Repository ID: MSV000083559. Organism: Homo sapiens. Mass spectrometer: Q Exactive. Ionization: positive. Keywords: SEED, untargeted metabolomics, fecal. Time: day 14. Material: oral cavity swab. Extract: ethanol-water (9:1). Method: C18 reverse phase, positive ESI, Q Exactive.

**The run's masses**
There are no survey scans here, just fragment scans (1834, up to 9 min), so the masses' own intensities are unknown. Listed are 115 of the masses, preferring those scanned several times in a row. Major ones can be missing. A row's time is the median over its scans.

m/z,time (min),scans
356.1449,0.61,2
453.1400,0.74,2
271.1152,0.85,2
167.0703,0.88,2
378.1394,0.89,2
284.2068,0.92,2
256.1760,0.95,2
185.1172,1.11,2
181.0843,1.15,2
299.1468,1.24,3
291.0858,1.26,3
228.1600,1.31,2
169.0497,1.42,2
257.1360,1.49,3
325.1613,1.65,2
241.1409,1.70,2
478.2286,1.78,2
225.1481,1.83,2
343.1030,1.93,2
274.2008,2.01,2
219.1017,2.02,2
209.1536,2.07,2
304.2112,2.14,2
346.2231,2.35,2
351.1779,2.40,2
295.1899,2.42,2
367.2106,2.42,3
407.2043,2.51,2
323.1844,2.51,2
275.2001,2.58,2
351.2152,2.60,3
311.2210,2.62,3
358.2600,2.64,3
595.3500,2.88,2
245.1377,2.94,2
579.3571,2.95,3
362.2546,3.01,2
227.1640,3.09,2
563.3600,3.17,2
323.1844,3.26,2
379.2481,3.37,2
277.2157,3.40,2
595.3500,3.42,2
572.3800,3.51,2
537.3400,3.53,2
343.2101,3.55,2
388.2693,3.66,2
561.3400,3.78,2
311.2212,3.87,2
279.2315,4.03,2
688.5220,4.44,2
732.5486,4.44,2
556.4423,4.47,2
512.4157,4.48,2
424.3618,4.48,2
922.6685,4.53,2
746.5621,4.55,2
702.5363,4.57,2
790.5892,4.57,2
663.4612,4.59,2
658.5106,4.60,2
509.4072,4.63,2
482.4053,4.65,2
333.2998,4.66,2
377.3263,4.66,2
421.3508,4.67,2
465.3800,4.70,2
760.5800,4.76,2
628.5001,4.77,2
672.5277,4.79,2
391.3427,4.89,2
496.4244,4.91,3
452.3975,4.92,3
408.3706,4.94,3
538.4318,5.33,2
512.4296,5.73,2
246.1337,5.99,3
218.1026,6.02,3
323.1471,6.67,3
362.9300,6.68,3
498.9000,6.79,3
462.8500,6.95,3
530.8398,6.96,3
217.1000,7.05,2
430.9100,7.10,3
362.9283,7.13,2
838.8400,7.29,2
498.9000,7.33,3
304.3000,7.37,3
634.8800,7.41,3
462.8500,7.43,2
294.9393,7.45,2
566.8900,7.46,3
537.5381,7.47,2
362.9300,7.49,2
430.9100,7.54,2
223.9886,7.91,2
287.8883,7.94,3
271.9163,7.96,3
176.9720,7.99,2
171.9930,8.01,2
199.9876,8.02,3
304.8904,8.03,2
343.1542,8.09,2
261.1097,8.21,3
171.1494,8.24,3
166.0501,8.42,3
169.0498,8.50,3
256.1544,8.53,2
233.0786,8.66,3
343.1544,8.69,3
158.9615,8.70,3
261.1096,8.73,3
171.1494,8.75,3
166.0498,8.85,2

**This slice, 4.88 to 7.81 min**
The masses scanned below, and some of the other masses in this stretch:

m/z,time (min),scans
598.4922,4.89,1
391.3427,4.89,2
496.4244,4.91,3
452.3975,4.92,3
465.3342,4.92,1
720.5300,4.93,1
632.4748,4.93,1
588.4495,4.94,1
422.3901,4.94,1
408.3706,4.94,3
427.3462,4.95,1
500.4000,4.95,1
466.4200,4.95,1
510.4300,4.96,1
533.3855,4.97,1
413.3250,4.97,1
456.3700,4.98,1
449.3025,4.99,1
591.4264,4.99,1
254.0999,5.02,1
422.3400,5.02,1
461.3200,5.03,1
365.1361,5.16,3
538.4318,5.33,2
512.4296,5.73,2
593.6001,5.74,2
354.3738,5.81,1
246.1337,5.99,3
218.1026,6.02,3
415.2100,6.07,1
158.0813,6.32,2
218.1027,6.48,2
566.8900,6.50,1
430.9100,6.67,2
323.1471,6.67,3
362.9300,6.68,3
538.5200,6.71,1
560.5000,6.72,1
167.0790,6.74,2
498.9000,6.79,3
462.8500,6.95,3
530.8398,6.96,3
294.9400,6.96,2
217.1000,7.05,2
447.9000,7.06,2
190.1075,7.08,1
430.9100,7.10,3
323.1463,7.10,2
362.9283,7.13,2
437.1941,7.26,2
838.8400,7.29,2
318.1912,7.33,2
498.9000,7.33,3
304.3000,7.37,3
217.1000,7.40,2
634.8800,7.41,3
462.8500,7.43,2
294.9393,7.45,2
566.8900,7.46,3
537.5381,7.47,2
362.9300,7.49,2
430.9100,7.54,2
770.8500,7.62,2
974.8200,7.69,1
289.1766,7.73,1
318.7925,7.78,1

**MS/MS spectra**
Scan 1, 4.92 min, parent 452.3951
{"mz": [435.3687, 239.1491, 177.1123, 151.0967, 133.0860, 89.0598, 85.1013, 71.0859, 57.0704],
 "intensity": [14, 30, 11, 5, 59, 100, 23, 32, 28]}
Tentatively CCCCCCCCCCCCCCOCCOCCOCCOCCOCCO or a related isomer (C24H50O6, [M+NH4]+). Confidence 0.55. Class: Organooxygen compounds.
Annotated peaks:
57.0704 = C4H9+
71.0859 = C5H11+
85.1013 = C6H13+
151.0967 = C6H15O4+
239.1491 = C10H23O6+
435.3687 = C24H51O6+ (loss of NH3)

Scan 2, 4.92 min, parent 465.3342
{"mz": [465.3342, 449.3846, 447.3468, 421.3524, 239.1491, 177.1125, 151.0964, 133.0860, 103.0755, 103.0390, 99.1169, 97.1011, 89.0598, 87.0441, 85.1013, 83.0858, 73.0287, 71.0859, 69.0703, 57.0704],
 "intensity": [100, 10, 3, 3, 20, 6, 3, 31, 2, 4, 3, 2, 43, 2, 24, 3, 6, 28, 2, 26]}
Fragments with one fitting formula: 103.0755 C5H11O2+, 103.0390 C4H7O3+, 99.1169 C7H15+, 89.0598 C4H9O2+, 85.1013 C6H13+, 83.0858 C6H11+, 73.0287 C3H5O2+, 71.0859 C5H11+, 69.0703 C5H9+, 57.0704 C4H9+. Often a marker: 89.0598 (polyethylene glycol unit); isomers are possible. Tentative formulas, best first: C24H50O6P+ 0.29.

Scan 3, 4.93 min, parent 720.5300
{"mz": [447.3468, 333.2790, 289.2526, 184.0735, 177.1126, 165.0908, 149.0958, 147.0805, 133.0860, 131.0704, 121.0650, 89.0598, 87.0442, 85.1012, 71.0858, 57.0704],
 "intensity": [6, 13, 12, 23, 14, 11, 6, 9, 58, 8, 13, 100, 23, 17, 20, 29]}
Tentative composition C38H74NO11+. Confidence 0.55.
Annotated peaks:
57.0704 = C4H9+
71.0858 = C5H11+
85.1012 = C6H13+
87.0442 = C4H7O2+
121.0650 = C8H9O+
131.0704 = C6H11O3+
147.0805 = C10H11O+
149.0958 = C10H13O+
165.0908 = C10H13O2+
289.2526 = C20H33O+
333.2790 = C22H37O2+
Chance of each structure for C38H70O11 [M+NH4]+:
CCCCCCCCCCCCc1ccc(OCCOCCOCCOCCOCCOCCOCCOCCOCCOCCO)cc1 (in silico) 0.22
not listed 0.78

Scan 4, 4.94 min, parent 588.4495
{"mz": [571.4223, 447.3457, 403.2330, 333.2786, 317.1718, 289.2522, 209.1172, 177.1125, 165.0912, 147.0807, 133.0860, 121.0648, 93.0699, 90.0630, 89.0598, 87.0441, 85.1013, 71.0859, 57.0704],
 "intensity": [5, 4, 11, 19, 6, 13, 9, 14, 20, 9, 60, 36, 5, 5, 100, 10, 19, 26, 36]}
Tentatively CCCCCCCCCCCCc1ccc(OCCOCCOCCOCCOCCOCCOCCO)cc1 or a related isomer (C32H58O8, [M+NH4]+). Confidence 0.52.
Annotated peaks:
57.0704 = C4H9+
71.0859 = C5H11+
85.1013 = C6H13+
87.0441 = C4H7O2+
93.0699 = C7H9+
121.0648 = C8H9O+
147.0807 = C10H11O+
165.0912 = C10H13O2+
209.1172 = C12H17O3+
289.2522 = C20H33O+
403.2330 = C20H35O8+
571.4223 = C32H59O8+ (loss of NH3)
Chance of each structure for C32H58O8 [M+NH4]+:
CCCCCCCCCCCCc1ccc(OCCOCCOCCOCCOCCOCCOCCO)cc1 0.09
CCCCCCCCCCC(C)c1ccc(OCCOCCOCCOCCOCCOCCOCCO)cc1 (in silico) 0.03
not listed 0.88

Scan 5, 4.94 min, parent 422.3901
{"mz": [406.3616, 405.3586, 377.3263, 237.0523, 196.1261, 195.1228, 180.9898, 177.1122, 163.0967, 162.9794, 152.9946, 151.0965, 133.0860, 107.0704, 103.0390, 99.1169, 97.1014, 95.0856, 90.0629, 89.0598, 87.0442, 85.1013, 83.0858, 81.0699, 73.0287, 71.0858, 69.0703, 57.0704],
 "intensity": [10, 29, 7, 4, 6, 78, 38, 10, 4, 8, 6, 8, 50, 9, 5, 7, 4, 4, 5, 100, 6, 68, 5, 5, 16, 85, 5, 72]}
Fragments with one fitting formula: 107.0704 C4H11O3+, 103.0390 C4H7O3+, 99.1169 C7H15+, 89.0598 C4H9O2+, 87.0442 C4H7O2+, 85.1013 C6H13+, 83.0858 C6H11+, 81.0699 C6H9+, 73.0287 C3H5O2+, 71.0858 C5H11+, 69.0703 C5H9+, 57.0704 C4H9+. Often a marker: 89.0598 (polyethylene glycol unit); isomers are possible.

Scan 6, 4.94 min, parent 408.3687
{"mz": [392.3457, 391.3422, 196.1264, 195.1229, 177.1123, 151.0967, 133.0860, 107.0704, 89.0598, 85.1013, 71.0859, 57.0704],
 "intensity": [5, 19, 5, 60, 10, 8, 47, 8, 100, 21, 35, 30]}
Tentatively 2-[2-[2-(2-tetradecoxyethoxy)ethoxy]ethoxy]ethanol, CCCCCCCCCCCCCCOCCOCCOCCOCCO or a related isomer (C22H46O5, [M+NH4]+). Confidence 0.69.
Annotated peaks:
57.0704 = C4H9+
71.0859 = C5H11+
85.1013 = C6H13+
107.0704 = C4H11O3+
151.0967 = C6H15O4+
195.1229 = C8H19O5+
391.3422 = C22H47O5+ (loss of NH3)

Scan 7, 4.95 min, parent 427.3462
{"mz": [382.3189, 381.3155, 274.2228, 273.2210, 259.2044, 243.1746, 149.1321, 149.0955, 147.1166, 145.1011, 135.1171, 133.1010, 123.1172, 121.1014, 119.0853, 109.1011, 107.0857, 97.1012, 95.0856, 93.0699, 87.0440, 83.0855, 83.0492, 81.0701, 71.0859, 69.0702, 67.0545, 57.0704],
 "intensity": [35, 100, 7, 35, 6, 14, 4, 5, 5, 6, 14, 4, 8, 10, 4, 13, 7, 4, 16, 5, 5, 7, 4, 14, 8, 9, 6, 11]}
Fragments with one fitting formula: 147.1166 C11H15+, 145.1011 C11H13+, 135.1171 C10H15+, 123.1172 C9H15+, 121.1014 C9H13+, 109.1011 C8H13+, 107.0857 C8H11+, 95.0856 C7H11+, 93.0699 C7H9+, 83.0855 C6H11+, 81.0701 C6H9+, 71.0859 C5H11+, 69.0702 C5H9+, 67.0545 C5H7+, 57.0704 C4H9+.

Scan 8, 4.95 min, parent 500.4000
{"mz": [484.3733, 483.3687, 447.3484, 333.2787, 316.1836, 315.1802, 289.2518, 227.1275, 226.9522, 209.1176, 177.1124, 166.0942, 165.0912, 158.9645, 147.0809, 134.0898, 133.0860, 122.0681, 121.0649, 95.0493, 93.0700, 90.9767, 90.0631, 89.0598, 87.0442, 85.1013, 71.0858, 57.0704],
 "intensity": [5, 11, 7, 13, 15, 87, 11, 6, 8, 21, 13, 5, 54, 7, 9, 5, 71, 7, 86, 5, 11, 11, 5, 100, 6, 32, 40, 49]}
Fragments with one fitting formula: 93.0700 C7H9+, 89.0598 C4H9O2+, 87.0442 C4H7O2+, 85.1013 C6H13+, 71.0858 C5H11+, 57.0704 C4H9+. Often a marker: 89.0598 (polyethylene glycol unit); isomers are possible.

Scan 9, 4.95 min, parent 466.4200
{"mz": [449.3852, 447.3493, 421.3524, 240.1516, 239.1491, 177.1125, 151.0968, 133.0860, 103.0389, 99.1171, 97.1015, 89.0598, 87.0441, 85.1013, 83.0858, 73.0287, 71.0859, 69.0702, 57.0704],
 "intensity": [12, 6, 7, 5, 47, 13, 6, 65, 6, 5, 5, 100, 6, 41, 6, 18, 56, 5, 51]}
Fragments with one fitting formula: 103.0389 C4H7O3+, 99.1171 C7H15+, 89.0598 C4H9O2+, 87.0441 C4H7O2+, 85.1013 C6H13+, 83.0858 C6H11+, 73.0287 C3H5O2+, 71.0859 C5H11+, 57.0704 C4H9+. Often a marker: 89.0598 (polyethylene glycol unit); isomers are possible.

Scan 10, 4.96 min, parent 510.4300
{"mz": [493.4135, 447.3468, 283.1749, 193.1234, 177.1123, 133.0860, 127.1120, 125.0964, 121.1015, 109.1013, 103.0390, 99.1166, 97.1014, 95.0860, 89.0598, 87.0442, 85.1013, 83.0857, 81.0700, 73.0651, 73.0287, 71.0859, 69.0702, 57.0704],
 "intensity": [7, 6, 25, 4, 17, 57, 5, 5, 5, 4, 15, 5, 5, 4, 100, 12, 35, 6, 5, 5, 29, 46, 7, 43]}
Fragments with one fitting formula: 133.0860 C6H13O3+, 121.1015 C9H13+, 103.0390 C4H7O3+, 99.1166 C7H15+, 97.1014 C7H13+, 89.0598 C4H9O2+, 87.0442 C4H7O2+, 85.1013 C6H13+, 83.0857 C6H11+, 81.0700 C6H9+, 73.0287 C3H5O2+, 71.0859 C5H11+, 69.0702 C5H9+, 57.0704 C4H9+. Often a marker: 133.0860 (polyethylene glycol unit), 89.0598 (polyethylene glycol unit); isomers are possible.

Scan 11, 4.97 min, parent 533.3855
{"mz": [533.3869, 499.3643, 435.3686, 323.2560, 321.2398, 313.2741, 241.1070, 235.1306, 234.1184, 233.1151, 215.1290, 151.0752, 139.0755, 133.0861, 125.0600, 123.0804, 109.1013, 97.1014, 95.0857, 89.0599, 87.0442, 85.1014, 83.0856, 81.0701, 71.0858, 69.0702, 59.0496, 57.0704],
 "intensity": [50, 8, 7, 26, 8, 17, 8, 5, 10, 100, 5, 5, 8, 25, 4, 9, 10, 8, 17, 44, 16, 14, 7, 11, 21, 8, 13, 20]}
Fragments with one fitting formula: 133.0861 C6H13O3+, 109.1013 C8H13+, 97.1014 C7H13+, 95.0857 C7H11+, 89.0599 C4H9O2+, 87.0442 C4H7O2+, 85.1014 C6H13+, 83.0856 C6H11+, 81.0701 C6H9+, 71.0858 C5H11+, 69.0702 C5H9+, 59.0496 C3H7O+, 57.0704 C4H9+. Often a marker: 133.0861 (polyethylene glycol unit), 89.0599 (polyethylene glycol unit); isomers are possible.

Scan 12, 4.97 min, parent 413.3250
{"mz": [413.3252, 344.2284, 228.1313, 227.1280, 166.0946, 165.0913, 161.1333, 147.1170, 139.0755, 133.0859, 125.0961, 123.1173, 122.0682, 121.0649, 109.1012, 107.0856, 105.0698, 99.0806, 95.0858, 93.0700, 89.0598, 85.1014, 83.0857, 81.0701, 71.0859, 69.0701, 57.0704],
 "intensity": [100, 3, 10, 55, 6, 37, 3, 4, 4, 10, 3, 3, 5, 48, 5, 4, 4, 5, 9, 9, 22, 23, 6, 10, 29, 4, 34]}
Comes out with scan 6, and together they fit one molecule, C22H46O5, as [M+NH4]+ there and [M+Na]+ here. Without that clue: Tentative composition C24H45O5+. This scan alone may not settle the call. Confidence 0.84.
Annotated peaks:
57.0704 = C4H9+
69.0701 = C5H9+
71.0859 = C5H11+
81.0701 = C6H9+
83.0857 = C6H11+
85.1014 = C6H13+
93.0700 = C7H9+
95.0858 = C7H11+
99.0806 = C6H11O+
105.0698 = C8H9+
107.0856 = C8H11+
109.1012 = C8H13+
121.0649 = C8H9O+
123.1173 = C9H15+
125.0961 = C8H13O+
139.0755 = C8H11O2+
147.1170 = C11H15+
161.1333 = C12H17+
165.0913 = C10H13O2+
227.1280 = C12H19O4+
413.3252 = C24H45O5+ (precursor)

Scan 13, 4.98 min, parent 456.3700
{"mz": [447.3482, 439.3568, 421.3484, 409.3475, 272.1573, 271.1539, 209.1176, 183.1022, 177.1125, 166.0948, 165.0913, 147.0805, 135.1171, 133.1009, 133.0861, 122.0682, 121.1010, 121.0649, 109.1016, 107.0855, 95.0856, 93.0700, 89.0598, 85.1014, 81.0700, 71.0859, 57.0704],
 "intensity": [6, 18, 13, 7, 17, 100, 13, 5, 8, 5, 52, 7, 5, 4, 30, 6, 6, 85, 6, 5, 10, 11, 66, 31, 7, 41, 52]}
Fragments with one fitting formula: 133.0861 C6H13O3+, 121.1010 C9H13+, 121.0649 C8H9O+, 109.1016 C8H13+, 107.0855 C8H11+, 95.0856 C7H11+, 93.0700 C7H9+, 89.0598 C4H9O2+, 85.1014 C6H13+, 81.0700 C6H9+, 71.0859 C5H11+, 57.0704 C4H9+. Often a marker: 133.0861 (polyethylene glycol unit), 89.0598 (polyethylene glycol unit); isomers are possible.

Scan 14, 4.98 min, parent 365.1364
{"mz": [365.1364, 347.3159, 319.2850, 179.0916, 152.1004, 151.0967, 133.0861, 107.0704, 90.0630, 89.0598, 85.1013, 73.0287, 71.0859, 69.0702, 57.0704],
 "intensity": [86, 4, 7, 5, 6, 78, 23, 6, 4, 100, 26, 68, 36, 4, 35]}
Likely formula C20H22O5 ([M+Na]+, ion C20H22NaO5+). Another ion of the same compound would help confirm this. Confidence 0.71.
Annotated peaks:
57.0704 = C4H9+
69.0702 = C5H9+
71.0859 = C5H11+
73.0287 = C3H5O2+
85.1013 = C6H13+
107.0704 = C4H11O3+
151.0967 = C6H15O4+
179.0916 = C7H15O5+
365.1364 = C20H22NaO5+ (precursor)

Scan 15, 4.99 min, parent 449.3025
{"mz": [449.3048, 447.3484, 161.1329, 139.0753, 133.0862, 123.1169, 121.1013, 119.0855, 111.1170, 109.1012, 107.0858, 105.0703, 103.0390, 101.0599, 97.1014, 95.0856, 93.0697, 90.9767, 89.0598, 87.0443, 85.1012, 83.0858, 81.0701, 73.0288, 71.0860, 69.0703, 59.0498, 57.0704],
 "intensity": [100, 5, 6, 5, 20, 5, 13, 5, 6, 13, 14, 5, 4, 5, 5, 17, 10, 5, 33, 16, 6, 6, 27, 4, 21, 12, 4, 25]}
Tentative composition C28H42NaO3+. This scan alone may not settle the call. Confidence 0.72.
Annotated peaks:
57.0704 = C4H9+
59.0498 = C3H7O+
69.0703 = C5H9+
71.0860 = C5H11+
73.0288 = C3H5O2+
81.0701 = C6H9+
83.0858 = C6H11+
85.1012 = C6H13+
87.0443 = C4H7O2+
93.0697 = C7H9+
95.0856 = C7H11+
97.1014 = C7H13+
101.0599 = C5H9O2+
103.0390 = C4H7O3+
105.0703 = C8H9+
107.0858 = C8H11+
109.1012 = C8H13+
111.1170 = C8H15+
119.0855 = C9H11+
121.1013 = C9H13+
123.1169 = C9H15+
139.0753 = C8H11O2+
161.1329 = C12H17+
449.3048 = C28H42NaO3+ (precursor)

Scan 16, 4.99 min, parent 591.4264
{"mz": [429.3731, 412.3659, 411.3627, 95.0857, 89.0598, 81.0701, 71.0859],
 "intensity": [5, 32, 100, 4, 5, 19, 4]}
Tentatively CCC(CCC(C)C1CCC2C3C(=O)C=C4CC(OC5OC(CO)C(O)C(O)C5O)CCC4(C)C3CCC12C)C(C)C or a related isomer (C35H58O7, [M+H]+). Confidence 0.67.
Annotated peaks:
71.0859 = C5H11+
81.0701 = C6H9+
95.0857 = C7H11+
411.3627 = C29H47O+
429.3731 = C29H49O2+

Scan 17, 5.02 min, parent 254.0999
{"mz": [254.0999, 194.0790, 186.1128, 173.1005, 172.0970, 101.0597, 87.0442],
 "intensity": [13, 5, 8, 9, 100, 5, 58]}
[M+Na]+ of C10H17NO5; best candidate, uncertain: 2-[acetyl(2-acetyloxyethyl)amino]ethyl acetate, CC(=O)OCCN(CCOC(C)=O)C(C)=O. Confidence 0.65. Class: Carboxylic acids and derivatives.
Annotated peaks:
87.0442 = C4H7O2+
101.0597 = C5H9O2+
172.0970 = C8H14NO3+ (loss of C2H3NaO2)
186.1128 = C9H16NO3+ (loss of CHNaO2)
194.0790 = C8H13NNaO3+ (loss of C2H4O2)
254.0999 = C10H17NNaO5+ (precursor)
Chance of each structure for C10H17NO5 [M+Na]+:
2-[acetyl(2-acetyloxyethyl)amino]ethyl acetate, CC(=O)OCCN(CCOC(C)=O)C(C)=O 0.65
not listed 0.35

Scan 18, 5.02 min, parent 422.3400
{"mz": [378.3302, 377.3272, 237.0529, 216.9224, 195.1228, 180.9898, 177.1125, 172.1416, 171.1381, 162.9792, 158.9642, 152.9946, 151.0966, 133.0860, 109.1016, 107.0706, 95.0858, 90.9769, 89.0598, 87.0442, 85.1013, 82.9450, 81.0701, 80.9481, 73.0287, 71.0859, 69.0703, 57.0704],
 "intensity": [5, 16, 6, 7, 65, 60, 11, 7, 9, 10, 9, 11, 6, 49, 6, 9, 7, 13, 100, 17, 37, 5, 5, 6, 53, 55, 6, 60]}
Fragments with one fitting formula: 133.0860 C6H13O3+, 109.1016 C8H13+, 107.0706 C4H11O3+, 95.0858 C7H11+, 89.0598 C4H9O2+, 87.0442 C4H7O2+, 85.1013 C6H13+, 81.0701 C6H9+, 73.0287 C3H5O2+, 71.0859 C5H11+, 69.0703 C5H9+, 57.0704 C4H9+. Often a marker: 133.0860 (polyethylene glycol unit), 89.0598 (polyethylene glycol unit); isomers are possible.

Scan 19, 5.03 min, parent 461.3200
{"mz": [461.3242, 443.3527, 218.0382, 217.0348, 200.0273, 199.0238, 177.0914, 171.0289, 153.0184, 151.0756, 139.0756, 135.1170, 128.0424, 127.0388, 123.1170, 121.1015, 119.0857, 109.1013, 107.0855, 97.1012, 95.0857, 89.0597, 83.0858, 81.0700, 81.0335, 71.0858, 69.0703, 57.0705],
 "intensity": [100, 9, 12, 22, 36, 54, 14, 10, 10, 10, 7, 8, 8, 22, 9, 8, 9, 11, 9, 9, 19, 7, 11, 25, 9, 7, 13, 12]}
Fragments with one fitting formula: 135.1170 C10H15+, 123.1170 C9H15+, 121.1015 C9H13+, 119.0857 C9H11+, 109.1013 C8H13+, 107.0855 C8H11+, 97.1012 C7H13+, 95.0857 C7H11+, 89.0597 C4H9O2+, 83.0858 C6H11+, 81.0700 C6H9+, 71.0858 C5H11+, 69.0703 C5H9+, 57.0705 C4H9+.

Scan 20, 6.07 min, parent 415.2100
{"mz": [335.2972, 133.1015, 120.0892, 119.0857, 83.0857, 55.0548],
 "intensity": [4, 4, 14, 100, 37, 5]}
Tentative composition C22H32NaO6+. Confidence 0.66.
Annotated peaks:
55.0548 = C4H7+
83.0857 = C6H11+
119.0857 = C9H11+
133.1015 = C10H13+

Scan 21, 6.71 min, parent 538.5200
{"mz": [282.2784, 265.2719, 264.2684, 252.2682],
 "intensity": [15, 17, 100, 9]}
Cer 18:1;O2/16:0, C34H67NO3, [M+H]+; ceramide by its class-specific fragments.
Annotated peaks:
252.2682 = C17H34N+
264.2684 = C18H34N+
282.2784 = C18H36NO+

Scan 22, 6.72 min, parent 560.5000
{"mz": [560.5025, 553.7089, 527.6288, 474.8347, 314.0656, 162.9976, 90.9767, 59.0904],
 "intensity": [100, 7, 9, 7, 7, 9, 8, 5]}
Elutes with scan 21, and together they fit one molecule, C34H67NO3, as [M+H]+ there and [M+Na]+ here. The ion is then C34H67NNaO3+.

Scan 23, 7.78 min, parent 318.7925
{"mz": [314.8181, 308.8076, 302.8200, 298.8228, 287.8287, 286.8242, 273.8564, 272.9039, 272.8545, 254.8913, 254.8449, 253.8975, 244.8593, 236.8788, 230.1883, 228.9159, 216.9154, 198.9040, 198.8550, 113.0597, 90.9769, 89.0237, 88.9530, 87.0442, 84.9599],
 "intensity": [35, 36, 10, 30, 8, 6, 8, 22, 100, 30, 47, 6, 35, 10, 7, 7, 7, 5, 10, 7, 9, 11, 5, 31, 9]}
Reads as inorganic or metal-containing ion. Confidence 0.80.

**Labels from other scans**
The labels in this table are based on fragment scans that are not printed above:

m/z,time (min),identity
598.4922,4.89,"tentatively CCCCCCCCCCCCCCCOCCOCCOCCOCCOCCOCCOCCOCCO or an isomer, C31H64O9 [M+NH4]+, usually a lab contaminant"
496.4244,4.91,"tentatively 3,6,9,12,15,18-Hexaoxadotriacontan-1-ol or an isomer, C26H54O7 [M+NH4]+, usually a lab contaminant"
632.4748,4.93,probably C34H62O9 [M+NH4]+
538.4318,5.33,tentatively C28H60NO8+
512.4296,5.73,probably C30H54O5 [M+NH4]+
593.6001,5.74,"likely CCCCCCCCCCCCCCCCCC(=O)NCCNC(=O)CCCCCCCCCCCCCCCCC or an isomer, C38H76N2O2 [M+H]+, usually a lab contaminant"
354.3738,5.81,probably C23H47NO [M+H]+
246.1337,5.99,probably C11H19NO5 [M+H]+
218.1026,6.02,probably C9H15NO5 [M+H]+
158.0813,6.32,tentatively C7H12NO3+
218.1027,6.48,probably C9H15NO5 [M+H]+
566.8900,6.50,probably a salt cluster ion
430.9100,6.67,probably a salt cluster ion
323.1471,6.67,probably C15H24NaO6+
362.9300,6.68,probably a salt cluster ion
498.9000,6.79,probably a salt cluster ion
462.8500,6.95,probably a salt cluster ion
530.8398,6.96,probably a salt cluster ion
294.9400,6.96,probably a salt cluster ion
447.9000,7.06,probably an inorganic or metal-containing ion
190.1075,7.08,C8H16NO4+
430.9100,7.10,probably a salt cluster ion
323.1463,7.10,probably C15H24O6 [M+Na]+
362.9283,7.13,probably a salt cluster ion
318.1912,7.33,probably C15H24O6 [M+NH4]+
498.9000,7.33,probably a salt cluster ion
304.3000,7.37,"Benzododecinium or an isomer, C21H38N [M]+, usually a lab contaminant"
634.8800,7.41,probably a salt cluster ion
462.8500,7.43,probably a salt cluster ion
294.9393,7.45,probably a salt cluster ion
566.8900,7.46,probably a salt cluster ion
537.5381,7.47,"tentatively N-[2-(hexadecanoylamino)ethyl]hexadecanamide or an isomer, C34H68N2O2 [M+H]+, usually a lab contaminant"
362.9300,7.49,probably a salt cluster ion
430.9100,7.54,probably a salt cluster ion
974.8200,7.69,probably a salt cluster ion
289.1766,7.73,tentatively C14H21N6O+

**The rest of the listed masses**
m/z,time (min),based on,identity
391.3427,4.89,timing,"probably [M+H]+ of the molecule that gives 408.3706 (C22H46O5), usually a lab contaminant"
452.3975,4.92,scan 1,"tentatively CCCCCCCCCCCCCCOCCOCCOCCOCCOCCO or an isomer, C24H50O6 [M+NH4]+, usually a lab contaminant"
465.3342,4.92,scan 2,not assigned
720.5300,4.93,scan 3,tentatively C38H74NO11+
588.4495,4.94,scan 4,"tentatively CCCCCCCCCCCCc1ccc(OCCOCCOCCOCCOCCOCCOCCO)cc1 or an isomer, C32H58O8 [M+NH4]+, usually a lab contaminant"
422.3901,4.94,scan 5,not assigned
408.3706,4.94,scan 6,"tentatively 2-[2-[2-(2-tetradecoxyethoxy)ethoxy]ethoxy]ethanol or an isomer, C22H46O5 [M+NH4]+, usually a lab contaminant"
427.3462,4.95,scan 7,not assigned
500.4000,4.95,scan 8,not assigned
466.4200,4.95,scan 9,not assigned
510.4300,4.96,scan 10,not assigned
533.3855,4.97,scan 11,not assigned
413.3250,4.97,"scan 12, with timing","tentatively C24H45O5+, though it may just be [M+Na]+ of the molecule that gives 408.3706 (C22H46O5), usually a lab contaminant"
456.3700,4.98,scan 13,not assigned
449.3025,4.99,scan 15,tentatively C28H42NaO3+
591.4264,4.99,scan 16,"tentatively CCC(CCC(C)C1CCC2C3C(=O)C=C4CC(OC5OC(CO)C(O)C(O)C5O)CCC4(C)C3CCC12C)C(C)C or an isomer, C35H58O7 [M+H]+"
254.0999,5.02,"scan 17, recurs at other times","tentatively 2-[acetyl(2-acetyloxyethyl)amino]ethyl acetate, C10H17NO5 [M+Na]+, usually a lab contaminant (perhaps background, or a peak's tail)"
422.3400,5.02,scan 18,not assigned
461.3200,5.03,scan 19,not assigned
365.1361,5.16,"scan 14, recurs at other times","probably C20H22O5 [M+Na]+ (perhaps background, or a peak's tail)"
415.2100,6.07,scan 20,tentatively C22H32NaO6+
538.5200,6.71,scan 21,"Cer 18:1;O2/16:0, C34H67NO3 [M+H]+"
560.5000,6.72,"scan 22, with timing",probably [M+Na]+ of the molecule that gives 538.5200 (Cer 18:1;O2/16:0)
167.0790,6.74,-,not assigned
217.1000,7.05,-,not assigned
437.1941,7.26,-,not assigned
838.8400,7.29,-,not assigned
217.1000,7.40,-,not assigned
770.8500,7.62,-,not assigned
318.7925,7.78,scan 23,probably an inorganic or metal-containing ion

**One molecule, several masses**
- At 4.94 min, 2 masses probably come from one molecule, tentatively 2-[2-[2-(2-tetradecoxyethoxy)ethoxy]ethoxy]ethanol or an isomer (C22H46O5), usually a lab contaminant: 408.3706 [M+NH4]+ and 391.3427 [M+H]+.
- At 6.71 min, 2 masses probably come from one molecule, Cer 18:1;O2/16:0 (C34H67NO3): 538.5200 [M+H]+ and 560.5000 [M+Na]+.